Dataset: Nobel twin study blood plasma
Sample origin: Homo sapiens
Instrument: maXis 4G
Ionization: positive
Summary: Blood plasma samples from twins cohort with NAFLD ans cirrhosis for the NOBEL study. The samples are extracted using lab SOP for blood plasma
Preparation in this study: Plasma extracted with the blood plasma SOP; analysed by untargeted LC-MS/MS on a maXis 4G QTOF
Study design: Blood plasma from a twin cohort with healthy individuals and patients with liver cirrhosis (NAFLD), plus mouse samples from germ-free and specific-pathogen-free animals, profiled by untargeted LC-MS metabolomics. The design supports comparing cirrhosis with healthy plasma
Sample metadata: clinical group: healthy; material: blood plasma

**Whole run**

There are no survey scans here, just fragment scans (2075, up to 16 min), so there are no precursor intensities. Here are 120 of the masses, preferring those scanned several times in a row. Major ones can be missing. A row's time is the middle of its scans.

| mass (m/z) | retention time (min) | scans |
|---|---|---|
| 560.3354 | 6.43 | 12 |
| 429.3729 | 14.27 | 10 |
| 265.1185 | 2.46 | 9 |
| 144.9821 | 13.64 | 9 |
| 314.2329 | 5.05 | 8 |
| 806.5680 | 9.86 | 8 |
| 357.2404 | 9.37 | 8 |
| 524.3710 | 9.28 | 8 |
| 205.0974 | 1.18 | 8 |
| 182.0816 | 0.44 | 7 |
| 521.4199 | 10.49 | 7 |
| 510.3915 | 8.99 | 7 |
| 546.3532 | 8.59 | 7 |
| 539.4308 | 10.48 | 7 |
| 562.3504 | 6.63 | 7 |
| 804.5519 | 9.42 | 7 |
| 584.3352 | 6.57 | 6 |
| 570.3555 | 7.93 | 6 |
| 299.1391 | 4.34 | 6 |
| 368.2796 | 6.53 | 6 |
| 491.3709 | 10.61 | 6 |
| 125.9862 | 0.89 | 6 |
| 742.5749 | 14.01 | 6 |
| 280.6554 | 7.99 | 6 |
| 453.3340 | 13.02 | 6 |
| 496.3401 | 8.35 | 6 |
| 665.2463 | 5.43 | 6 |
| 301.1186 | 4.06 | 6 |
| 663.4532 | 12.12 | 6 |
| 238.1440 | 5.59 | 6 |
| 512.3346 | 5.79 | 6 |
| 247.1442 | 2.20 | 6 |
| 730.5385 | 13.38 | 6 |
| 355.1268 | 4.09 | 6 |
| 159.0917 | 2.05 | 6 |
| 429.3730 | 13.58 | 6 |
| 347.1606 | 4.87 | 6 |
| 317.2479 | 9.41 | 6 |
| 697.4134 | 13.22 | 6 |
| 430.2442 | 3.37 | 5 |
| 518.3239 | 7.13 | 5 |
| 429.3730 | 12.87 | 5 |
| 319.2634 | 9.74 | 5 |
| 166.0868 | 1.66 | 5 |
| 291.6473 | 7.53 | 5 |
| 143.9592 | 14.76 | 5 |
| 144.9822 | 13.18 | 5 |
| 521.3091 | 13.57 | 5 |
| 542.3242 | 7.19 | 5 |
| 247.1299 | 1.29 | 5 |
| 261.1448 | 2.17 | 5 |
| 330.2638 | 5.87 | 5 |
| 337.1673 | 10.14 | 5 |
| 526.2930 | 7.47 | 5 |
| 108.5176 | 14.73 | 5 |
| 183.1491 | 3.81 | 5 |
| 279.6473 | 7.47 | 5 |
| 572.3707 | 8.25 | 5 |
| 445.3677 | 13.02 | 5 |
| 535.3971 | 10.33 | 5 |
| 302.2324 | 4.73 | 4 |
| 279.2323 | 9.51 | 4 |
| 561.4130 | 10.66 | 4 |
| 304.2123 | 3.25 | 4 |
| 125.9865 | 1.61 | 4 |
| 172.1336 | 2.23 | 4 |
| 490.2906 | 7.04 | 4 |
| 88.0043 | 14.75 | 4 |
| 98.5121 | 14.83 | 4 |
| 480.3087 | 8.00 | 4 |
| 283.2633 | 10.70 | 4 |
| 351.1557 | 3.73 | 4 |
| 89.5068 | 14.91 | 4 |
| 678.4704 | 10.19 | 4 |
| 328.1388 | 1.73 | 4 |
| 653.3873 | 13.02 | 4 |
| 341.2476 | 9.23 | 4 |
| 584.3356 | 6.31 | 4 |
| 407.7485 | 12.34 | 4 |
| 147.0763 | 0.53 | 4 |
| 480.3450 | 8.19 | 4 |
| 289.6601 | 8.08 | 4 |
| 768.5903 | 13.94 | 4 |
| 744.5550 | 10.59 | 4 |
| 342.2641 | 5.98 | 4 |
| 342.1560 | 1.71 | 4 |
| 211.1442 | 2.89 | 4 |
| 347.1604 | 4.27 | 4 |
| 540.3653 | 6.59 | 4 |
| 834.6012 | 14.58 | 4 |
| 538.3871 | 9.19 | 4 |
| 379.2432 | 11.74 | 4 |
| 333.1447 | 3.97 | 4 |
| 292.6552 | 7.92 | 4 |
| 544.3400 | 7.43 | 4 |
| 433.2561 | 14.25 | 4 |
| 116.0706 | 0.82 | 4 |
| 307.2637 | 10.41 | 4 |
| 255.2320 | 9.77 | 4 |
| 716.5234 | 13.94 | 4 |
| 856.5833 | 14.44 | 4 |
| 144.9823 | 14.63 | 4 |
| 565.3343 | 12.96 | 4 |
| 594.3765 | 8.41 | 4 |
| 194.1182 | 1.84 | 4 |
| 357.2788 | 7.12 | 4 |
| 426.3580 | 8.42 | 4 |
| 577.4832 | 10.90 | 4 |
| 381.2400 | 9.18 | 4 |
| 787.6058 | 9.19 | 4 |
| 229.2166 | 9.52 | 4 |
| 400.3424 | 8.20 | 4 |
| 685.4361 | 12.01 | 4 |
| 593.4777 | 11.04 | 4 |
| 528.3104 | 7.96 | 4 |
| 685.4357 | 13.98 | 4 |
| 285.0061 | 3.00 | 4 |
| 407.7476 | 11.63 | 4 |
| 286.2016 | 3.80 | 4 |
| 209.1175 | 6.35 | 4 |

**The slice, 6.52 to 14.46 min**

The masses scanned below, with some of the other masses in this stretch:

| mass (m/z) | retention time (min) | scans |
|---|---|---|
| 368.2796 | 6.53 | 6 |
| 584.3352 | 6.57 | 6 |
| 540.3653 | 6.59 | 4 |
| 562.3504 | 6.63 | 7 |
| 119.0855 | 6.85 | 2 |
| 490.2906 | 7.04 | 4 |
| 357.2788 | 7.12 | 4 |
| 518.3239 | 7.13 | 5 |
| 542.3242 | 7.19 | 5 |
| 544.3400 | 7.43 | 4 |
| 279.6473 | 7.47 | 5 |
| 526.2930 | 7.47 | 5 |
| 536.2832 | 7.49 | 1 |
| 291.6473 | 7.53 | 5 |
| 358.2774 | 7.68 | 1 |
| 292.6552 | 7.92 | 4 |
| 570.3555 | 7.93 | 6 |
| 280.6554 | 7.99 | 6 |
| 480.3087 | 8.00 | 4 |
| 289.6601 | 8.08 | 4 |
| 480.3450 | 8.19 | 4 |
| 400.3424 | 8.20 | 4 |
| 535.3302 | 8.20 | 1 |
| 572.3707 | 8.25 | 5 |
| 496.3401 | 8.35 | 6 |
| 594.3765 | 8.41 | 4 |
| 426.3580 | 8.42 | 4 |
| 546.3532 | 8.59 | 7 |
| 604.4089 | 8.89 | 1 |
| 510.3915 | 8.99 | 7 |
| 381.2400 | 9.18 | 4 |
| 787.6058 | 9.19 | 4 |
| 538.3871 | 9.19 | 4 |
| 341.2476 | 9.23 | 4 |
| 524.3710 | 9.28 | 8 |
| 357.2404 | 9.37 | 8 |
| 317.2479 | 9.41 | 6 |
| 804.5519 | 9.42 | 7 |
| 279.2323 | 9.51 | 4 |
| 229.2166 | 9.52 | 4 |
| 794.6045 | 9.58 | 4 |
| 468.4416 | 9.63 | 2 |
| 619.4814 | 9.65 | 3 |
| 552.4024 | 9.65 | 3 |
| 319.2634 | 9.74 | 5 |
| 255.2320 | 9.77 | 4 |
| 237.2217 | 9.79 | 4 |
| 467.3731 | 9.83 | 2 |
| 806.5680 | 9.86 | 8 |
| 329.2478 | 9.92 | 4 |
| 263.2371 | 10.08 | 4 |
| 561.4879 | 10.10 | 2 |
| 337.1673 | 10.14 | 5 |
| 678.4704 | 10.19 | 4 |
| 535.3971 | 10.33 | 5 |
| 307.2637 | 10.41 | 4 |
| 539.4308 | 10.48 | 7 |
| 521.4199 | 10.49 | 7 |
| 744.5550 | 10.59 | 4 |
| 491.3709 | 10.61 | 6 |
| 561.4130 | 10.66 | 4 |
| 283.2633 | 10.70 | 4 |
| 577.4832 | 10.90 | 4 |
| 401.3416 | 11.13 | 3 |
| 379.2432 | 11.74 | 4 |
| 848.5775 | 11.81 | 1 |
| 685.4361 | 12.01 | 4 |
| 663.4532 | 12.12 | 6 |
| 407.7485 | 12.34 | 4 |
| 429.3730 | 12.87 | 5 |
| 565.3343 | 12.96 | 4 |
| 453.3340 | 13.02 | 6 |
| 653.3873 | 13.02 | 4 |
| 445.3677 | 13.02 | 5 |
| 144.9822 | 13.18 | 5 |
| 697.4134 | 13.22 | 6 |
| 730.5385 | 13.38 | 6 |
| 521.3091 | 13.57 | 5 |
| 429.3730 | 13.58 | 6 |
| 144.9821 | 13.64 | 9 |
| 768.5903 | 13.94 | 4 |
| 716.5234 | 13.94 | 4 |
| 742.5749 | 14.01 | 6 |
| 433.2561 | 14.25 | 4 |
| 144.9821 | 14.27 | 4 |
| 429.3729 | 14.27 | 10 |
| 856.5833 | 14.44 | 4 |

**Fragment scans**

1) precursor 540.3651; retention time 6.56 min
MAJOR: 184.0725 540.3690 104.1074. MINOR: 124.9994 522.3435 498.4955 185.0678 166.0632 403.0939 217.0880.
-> Composition C26H55NO8P+; not identified further. Estimated probability 0.98. Likely class: Glycerophospholipids.
Peak assignments: 104.1074 C5H14NO+ | 124.9994 C2H6O4P+ | 166.0632 C5H13NO3P+ | 184.0725 C5H15NO4P+ | 540.3690 C26H55NO8P+ (precursor)

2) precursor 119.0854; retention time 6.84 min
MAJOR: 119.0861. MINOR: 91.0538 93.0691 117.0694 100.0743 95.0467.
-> Composition C9H11+; not identified further. Estimated probability 1.00.
Peak assignments: 91.0538 C7H7+ | 93.0691 C7H9+ | 119.0861 C9H11+ (precursor)

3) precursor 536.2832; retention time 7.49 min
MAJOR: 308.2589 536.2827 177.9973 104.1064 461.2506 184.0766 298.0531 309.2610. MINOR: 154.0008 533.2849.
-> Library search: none. No formula scored well. Mass differences fit C2H5NO2 to 461.2506. Fragments with one fitting formula: 104.1064 C5H14NO+.

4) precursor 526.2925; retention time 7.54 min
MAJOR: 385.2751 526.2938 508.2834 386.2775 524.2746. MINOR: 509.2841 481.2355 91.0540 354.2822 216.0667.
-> Level 3: LPE 22:6 | C27H44NO7P | [M+H]+. The chain is known only by its carbons and double bonds.
Peak assignments: 91.0540 C7H7+ | 385.2751 C25H37O3+ | 481.2355 C25H38O7P+ | 508.2834 C27H43NO6P+ | 526.2938 C27H45NO7P+ (precursor)

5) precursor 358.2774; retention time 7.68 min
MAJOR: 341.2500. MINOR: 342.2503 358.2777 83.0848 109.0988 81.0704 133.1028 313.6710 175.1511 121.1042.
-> Composition C20H40NO2S+; not identified further. Estimated probability 0.92.
Peak assignments: 81.0704 C6H9+ | 83.0848 C6H11+ | 175.1511 C10H23S+ | 341.2500 C20H37O2S+ | 358.2777 C20H40NO2S+ (precursor)

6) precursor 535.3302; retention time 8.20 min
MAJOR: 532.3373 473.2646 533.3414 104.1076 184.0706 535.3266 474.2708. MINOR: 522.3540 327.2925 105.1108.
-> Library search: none. No formula scored well. Fragments with one fitting formula: 104.1076 C5H14NO+.

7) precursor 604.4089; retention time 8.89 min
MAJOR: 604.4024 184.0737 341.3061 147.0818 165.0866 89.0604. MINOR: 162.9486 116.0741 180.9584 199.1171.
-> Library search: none. No formula scored well. Fragments with one fitting formula: 89.0604 C4H9O2+.

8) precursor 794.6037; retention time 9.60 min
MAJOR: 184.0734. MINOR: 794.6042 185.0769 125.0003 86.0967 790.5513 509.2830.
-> Level 3: PC O-38:5 | C46H84NO7P | [M+H]+.
Peak assignments: 86.0967 C5H12N+ | 125.0003 C2H6O4P+ | 184.0734 C5H15NO4P+ | 794.6042 C46H85NO7P+ (precursor)

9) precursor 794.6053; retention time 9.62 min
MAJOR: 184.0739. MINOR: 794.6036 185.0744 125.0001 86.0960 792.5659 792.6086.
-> Level 3: PC O-38:5 | C46H84NO7P | [M+H]+. Sum composition; the individual chains are not resolved.
Peak assignments: 125.0001 C2H6O4P+ | 184.0739 C5H15NO4P+ | 794.6036 C46H85NO7P+ (precursor)

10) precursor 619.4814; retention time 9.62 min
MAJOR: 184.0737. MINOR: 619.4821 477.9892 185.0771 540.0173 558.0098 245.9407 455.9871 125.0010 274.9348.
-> [M+H]+ of SM 28:1;O2, C33H67N2O6P (rule-based lipid annotation).
Peak assignments: 184.0737 C5H15NO4P+ | 619.4821 C33H68N2O6P+ (precursor)

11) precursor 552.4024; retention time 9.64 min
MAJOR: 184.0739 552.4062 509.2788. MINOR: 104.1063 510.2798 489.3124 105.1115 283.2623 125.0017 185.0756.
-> Level 3: LPC 20:0 | C28H58NO7P | [M+H]+.
Peak assignments: 104.1063 C5H14NO+ | 184.0739 C5H15NO4P+ | 283.2623 C18H35O2+ | 552.4062 C28H59NO7P+ (precursor)

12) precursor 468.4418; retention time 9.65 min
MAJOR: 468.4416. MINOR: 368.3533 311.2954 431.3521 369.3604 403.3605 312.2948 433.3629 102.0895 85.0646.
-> Composition C29H58NO3+; not identified further. Estimated probability 0.91.
Candidates for C29H57NO3 [M+H]+, with the chance of each: 14% CCCCCCCCCCCCCCCCCC(=O)OCCN1C(C)(C)CC(O)CC1(C)C | 4% CCCCCCCCCCCCCCCCCCOC(=O)CN1C(C)(C)CC(O)CC1(C)C | 82% not listed
Peak assignments: 85.0646 C5H9O+ | 311.2954 C20H39O2+ | 368.3533 C23H46NO2+ | 468.4416 C29H58NO3+ (precursor)

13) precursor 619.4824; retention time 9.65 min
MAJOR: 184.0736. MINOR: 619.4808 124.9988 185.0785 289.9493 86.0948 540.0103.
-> Lipid: SM 28:1;O2 (C33H67N2O6P, [M+H]+).
Peak assignments: 184.0736 C5H15NO4P+ | 619.4808 C33H68N2O6P+ (precursor)

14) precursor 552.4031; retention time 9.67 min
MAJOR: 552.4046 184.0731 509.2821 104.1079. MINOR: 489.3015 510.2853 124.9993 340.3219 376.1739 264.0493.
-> Lipid: LPC 20:0 (C28H58NO7P, [M+H]+).
Peak assignments: 104.1079 C5H14NO+ | 124.9993 C2H6O4P+ | 184.0731 C5H15NO4P+ | 340.3219 C21H42NO2+ | 552.4046 C28H59NO7P+ (precursor)

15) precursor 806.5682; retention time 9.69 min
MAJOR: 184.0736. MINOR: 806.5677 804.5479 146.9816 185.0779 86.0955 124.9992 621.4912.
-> Likely formula C46H80NO8P ([M+H]+, ion C46H81NO8P+). Estimated probability 0.94. Likely class: Glycerophospholipids.
Peak assignments: 86.0955 C5H12N+ | 124.9992 C2H6O4P+ | 184.0736 C5H15NO4P+ | 806.5677 C46H81NO8P+ (precursor)

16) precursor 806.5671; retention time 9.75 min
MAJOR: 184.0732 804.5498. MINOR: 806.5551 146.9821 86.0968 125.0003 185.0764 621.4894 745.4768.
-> Likely formula C46H80NO8P ([M+H]+, ion C46H81NO8P+). Estimated probability 0.93.
Peak assignments: 86.0968 C5H12N+ | 125.0003 C2H6O4P+ | 184.0732 C5H15NO4P+ | 621.4894 C41H65O4+

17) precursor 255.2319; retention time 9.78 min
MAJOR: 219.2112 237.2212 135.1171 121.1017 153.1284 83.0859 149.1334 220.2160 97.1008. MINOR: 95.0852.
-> Composition C16H31O2+; not identified further. Estimated probability 1.00.
Peak assignments: 83.0859 C6H11+ | 95.0852 C7H11+ | 97.1008 C7H13+ | 121.1017 C9H13+ | 135.1171 C10H15+ | 219.2112 C16H27+ | 237.2212 C16H29O+

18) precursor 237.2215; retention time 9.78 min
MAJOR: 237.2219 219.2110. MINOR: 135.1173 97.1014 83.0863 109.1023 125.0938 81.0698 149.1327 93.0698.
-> Composition C16H29O+; not identified further. Estimated probability 1.00.
Candidates for C16H28O [M+H]+, with the chance of each: 10% Ambroxide, CC1(C)CCCC2(C)C1CCC1(C)OCCC12 | 90% not listed
Peak assignments: 81.0698 C6H9+ | 83.0863 C6H11+ | 93.0698 C7H9+ | 97.1014 C7H13+ | 135.1173 C10H15+ | 149.1327 C11H17+ | 219.2110 C16H27+ | 237.2219 C16H29O+ (precursor)

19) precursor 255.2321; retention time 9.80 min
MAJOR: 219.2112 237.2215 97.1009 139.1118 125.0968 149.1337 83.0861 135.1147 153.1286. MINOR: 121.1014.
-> Composition C16H31O2+; not identified further. Estimated probability 1.00.
Peak assignments: 83.0861 C6H11+ | 97.1009 C7H13+ | 121.1014 C9H13+ | 125.0968 C8H13O+ | 139.1118 C9H15O+ | 219.2112 C16H27+ | 237.2215 C16H29O+

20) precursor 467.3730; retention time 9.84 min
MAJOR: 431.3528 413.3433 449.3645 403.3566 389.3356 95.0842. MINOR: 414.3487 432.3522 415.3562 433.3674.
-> Composition C28H51O5+; not identified further. Estimated probability 0.91.
Peak assignments: 403.3566 C27H47O2+ | 413.3433 C28H45O2+ | 431.3528 C28H47O3+ | 449.3645 C28H49O4+

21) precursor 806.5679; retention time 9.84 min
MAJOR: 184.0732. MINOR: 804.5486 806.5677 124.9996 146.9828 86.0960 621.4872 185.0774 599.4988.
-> Likely formula C46H80NO8P ([M+H]+, ion C46H81NO8P+). Estimated probability 0.93. Likely class: Glycerophospholipids.
Peak assignments: 86.0960 C5H12N+ | 124.9996 C2H6O4P+ | 184.0732 C5H15NO4P+ | 806.5677 C46H81NO8P+ (precursor)

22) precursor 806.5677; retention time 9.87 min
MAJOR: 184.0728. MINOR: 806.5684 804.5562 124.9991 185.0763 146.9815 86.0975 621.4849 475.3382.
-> Likely formula C46H80NO8P ([M+H]+, ion C46H81NO8P+). Estimated probability 0.93. Likely class: Glycerophospholipids.
Peak assignments: 124.9991 C2H6O4P+ | 184.0728 C5H15NO4P+ | 806.5684 C46H81NO8P+ (precursor)

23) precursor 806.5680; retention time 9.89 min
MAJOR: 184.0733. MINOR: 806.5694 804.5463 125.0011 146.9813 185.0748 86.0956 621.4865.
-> Likely formula C46H80NO8P ([M+H]+, ion C46H81NO8P+). Estimated probability 0.94. Likely class: Glycerophospholipids.
Peak assignments: 86.0956 C5H12N+ | 184.0733 C5H15NO4P+ | 806.5694 C46H81NO8P+ (precursor)

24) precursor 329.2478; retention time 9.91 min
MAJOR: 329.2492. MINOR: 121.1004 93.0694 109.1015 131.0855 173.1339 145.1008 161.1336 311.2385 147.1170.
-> Composition C22H33O2+; not identified further. Estimated probability 1.00.
Peak assignments: 93.0694 C7H9+ | 109.1015 C8H13+ | 121.1004 C9H13+ | 131.0855 C10H11+ | 145.1008 C11H13+ | 147.1170 C11H15+ | 329.2492 C22H33O2+ (precursor)

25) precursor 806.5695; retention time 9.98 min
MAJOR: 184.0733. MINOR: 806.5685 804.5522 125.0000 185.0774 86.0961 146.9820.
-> Likely formula C46H80NO8P ([M+H]+, ion C46H81NO8P+). Estimated probability 0.93. Likely class: Glycerophospholipids.
Peak assignments: 125.0000 C2H6O4P+ | 184.0733 C5H15NO4P+ | 806.5685 C46H81NO8P+ (precursor)

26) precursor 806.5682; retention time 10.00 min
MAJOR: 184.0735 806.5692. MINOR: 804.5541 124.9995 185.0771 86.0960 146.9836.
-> Likely formula C46H80NO8P ([M+H]+, ion C46H81NO8P+). Estimated probability 0.94.
Peak assignments: 124.9995 C2H6O4P+ | 184.0735 C5H15NO4P+ | 806.5692 C46H81NO8P+ (precursor)

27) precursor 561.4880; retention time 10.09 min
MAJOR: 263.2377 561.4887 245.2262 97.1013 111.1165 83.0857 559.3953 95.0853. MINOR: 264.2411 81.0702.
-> Composition C36H65O4+; not identified further. Estimated probability 1.00. Likely class: Fatty Acyls.
Peak assignments: 81.0702 C6H9+ | 83.0857 C6H11+ | 95.0853 C7H11+ | 97.1013 C7H13+ | 111.1165 C8H15+ | 245.2262 C18H29+ | 263.2377 C18H31O+ | 561.4887 C36H65O4+ (precursor)

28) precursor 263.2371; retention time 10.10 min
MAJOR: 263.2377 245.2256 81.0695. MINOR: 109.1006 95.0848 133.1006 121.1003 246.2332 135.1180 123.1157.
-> Composition C18H31O+; not identified further. Estimated probability 1.00. Likely class: Fatty Acyls. Possibly formed in the source.
Peak assignments: 81.0695 C6H9+ | 95.0848 C7H11+ | 109.1006 C8H13+ | 121.1003 C9H13+ | 133.1006 C10H13+ | 245.2256 C18H29+ | 246.2332 C18H30+• | 263.2377 C18H31O+ (precursor)

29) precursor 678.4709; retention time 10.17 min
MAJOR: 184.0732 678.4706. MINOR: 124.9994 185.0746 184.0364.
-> Composition C35H69NO9P+; not identified further. Estimated probability 0.98.
Peak assignments: 124.9994 C2H6O4P+ | 184.0732 C5H15NO4P+ | 678.4706 C35H69NO9P+ (precursor)

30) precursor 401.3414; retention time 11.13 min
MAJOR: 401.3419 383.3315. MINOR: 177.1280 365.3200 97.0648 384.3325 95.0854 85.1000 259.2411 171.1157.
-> Composition C27H45O2+; not identified further. Estimated probability 1.00. Likely class: Steroids and steroid derivatives.
Candidates for C27H44O2 [M+H]+, with the chance of each: 25% alfacalcidol, C=C1C(=CC=C2CCCC3(C)C2CCC3C(C)CCCC(C)C)CC(O)CC1O | 5% Colestolone, CC(C)CCCC(C)C1CC(=O)C2=C3CCC4CC(O)CCC4(C)C3CCC21C | 5% 7alpha-Hydroxy-4-cholesten-3-one, CC(C)CCCC(C)C1CCC2C3C(O)C=C4CC(=O)CCC4(C)C3CCC12C | 4% 7-alpha-hydroxy-4-cholesten-3-one, CC(C)CCCC(C)C1CCC2C3C(O)CC4=CC(=O)CCC4(C)C3CCC12C | 61% not listed
Peak assignments: 95.0854 C7H11+ | 97.0648 C6H9O+ | 177.1280 C12H17O+ | 259.2411 C19H31+ | 365.3200 C27H41+ | 383.3315 C27H43O+ | 401.3419 C27H45O2+ (precursor)

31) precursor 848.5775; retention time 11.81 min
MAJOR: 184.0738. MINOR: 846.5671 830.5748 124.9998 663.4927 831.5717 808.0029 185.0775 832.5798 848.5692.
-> Composition C46H84NNaO9P+; not identified further. Estimated probability 0.93. Likely class: Glycerophospholipids. Another ion of the same compound would help confirm this.

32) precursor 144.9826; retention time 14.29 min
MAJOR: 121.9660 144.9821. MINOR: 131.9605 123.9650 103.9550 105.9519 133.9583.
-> Likely inorganic or metal-containing ion. Estimated probability 0.80.

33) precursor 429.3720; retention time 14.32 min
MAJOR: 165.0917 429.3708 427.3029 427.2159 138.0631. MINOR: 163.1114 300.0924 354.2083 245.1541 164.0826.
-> Ion formula probably C29H49O2+. Much of the strong signal is not assigned to this ion.

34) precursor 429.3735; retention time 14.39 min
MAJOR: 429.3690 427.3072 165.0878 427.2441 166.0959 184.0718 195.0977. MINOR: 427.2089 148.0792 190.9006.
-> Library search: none. No formula scored well.

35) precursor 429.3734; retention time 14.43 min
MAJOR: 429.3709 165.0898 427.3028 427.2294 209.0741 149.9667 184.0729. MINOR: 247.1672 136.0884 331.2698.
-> Ion formula probably C29H49O2+. A better scan would help confirm this. Much of the strong signal is not assigned to this ion.

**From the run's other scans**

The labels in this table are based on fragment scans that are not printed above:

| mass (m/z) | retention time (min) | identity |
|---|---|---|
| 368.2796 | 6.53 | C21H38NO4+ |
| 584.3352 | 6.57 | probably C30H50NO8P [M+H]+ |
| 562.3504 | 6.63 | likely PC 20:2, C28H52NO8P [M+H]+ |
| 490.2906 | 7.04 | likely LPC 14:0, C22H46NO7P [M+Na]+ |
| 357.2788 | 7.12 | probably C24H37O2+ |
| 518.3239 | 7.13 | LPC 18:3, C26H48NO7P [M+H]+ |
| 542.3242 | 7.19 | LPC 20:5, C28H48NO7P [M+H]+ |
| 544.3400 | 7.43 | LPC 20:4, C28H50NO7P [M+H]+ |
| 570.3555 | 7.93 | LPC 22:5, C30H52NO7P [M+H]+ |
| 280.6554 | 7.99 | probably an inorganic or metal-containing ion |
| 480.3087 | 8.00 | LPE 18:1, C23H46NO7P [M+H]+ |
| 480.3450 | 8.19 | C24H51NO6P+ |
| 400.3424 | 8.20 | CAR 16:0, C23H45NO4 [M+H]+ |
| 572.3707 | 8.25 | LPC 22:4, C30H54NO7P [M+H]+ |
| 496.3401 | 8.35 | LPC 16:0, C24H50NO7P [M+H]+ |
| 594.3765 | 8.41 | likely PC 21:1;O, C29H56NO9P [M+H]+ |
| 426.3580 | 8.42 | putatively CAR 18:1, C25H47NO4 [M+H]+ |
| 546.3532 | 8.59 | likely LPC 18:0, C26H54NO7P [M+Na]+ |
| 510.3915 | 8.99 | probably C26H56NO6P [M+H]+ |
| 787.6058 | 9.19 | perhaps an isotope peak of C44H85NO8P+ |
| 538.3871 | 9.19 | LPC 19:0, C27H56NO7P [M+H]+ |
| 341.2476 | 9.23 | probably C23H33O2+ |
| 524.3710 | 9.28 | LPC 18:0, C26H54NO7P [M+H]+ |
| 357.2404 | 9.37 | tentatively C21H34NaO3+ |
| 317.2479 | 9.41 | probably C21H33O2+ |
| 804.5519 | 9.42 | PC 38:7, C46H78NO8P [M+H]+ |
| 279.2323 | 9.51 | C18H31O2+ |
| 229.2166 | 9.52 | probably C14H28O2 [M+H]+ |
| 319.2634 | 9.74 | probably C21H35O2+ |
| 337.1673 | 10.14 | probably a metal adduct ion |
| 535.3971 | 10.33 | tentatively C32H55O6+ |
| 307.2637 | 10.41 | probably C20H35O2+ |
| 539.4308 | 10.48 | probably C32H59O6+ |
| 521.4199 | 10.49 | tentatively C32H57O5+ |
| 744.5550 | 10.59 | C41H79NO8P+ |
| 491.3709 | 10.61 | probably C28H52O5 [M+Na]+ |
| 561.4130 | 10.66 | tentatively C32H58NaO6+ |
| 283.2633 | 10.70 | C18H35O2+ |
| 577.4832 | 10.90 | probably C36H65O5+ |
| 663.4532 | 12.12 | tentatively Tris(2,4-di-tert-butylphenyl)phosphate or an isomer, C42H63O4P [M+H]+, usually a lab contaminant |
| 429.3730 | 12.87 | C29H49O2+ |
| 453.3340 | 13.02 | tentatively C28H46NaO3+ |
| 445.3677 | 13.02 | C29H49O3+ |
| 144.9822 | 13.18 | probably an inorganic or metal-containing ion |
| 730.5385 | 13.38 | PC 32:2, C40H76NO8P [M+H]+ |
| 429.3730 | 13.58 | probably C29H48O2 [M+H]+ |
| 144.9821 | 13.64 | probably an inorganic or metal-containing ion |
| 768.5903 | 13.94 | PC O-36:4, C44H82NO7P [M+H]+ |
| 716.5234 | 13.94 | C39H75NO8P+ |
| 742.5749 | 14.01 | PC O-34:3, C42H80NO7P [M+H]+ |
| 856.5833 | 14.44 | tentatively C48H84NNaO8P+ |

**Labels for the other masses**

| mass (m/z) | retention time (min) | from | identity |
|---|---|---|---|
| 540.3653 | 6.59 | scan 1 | C26H55NO8P+ |
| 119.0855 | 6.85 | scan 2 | C9H11+ |
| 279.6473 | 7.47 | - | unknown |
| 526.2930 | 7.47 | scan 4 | LPE 22:6, C27H44NO7P [M+H]+ |
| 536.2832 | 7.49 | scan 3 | unknown |
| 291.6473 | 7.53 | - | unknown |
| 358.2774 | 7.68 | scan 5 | C20H40NO2S+ |
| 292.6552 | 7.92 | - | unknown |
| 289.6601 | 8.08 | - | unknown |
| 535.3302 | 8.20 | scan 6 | unknown |
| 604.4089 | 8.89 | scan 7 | unknown |
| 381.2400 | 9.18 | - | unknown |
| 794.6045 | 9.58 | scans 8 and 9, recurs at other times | PC O-38:5, C46H84NO7P [M+H]+ (perhaps background, or a peak's tail) |
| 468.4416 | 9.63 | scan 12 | C29H58NO3+ |
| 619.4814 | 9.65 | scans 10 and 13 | SM 28:1;O2, C33H67N2O6P [M+H]+ |
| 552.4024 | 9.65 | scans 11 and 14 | LPC 20:0, C28H58NO7P [M+H]+ |
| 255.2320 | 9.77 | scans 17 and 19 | C16H31O2+ |
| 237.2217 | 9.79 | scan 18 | C16H29O+ |
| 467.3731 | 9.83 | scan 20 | C28H51O5+ |
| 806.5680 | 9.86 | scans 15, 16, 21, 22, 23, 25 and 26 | probably C46H80NO8P [M+H]+ |
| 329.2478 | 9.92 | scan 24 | C22H33O2+ |
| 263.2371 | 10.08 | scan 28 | C18H31O+ |
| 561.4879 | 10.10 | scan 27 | C36H65O4+ |
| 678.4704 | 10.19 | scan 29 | C35H69NO9P+ |
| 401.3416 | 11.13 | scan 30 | C27H45O2+ |
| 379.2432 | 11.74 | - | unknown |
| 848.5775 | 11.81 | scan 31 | probably C46H84NNaO9P+ |
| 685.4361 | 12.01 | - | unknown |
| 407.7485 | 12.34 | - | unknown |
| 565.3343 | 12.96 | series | likely a PEG-type polymer or detergent, in a series 44.026 Da apart in neutral mass |
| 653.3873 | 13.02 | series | likely a PEG-type polymer or detergent, in a series 44.026 Da apart in neutral mass |
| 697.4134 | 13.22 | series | likely a PEG-type polymer or detergent, in a series 44.026 Da apart in neutral mass |
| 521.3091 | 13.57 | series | likely a PEG-type polymer or detergent, in a series 44.026 Da apart in neutral mass |
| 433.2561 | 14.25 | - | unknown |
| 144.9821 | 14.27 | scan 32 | probably an inorganic or metal-containing ion |
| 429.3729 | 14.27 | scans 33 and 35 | tentatively C29H49O2+ (the spectrum may be mixed) |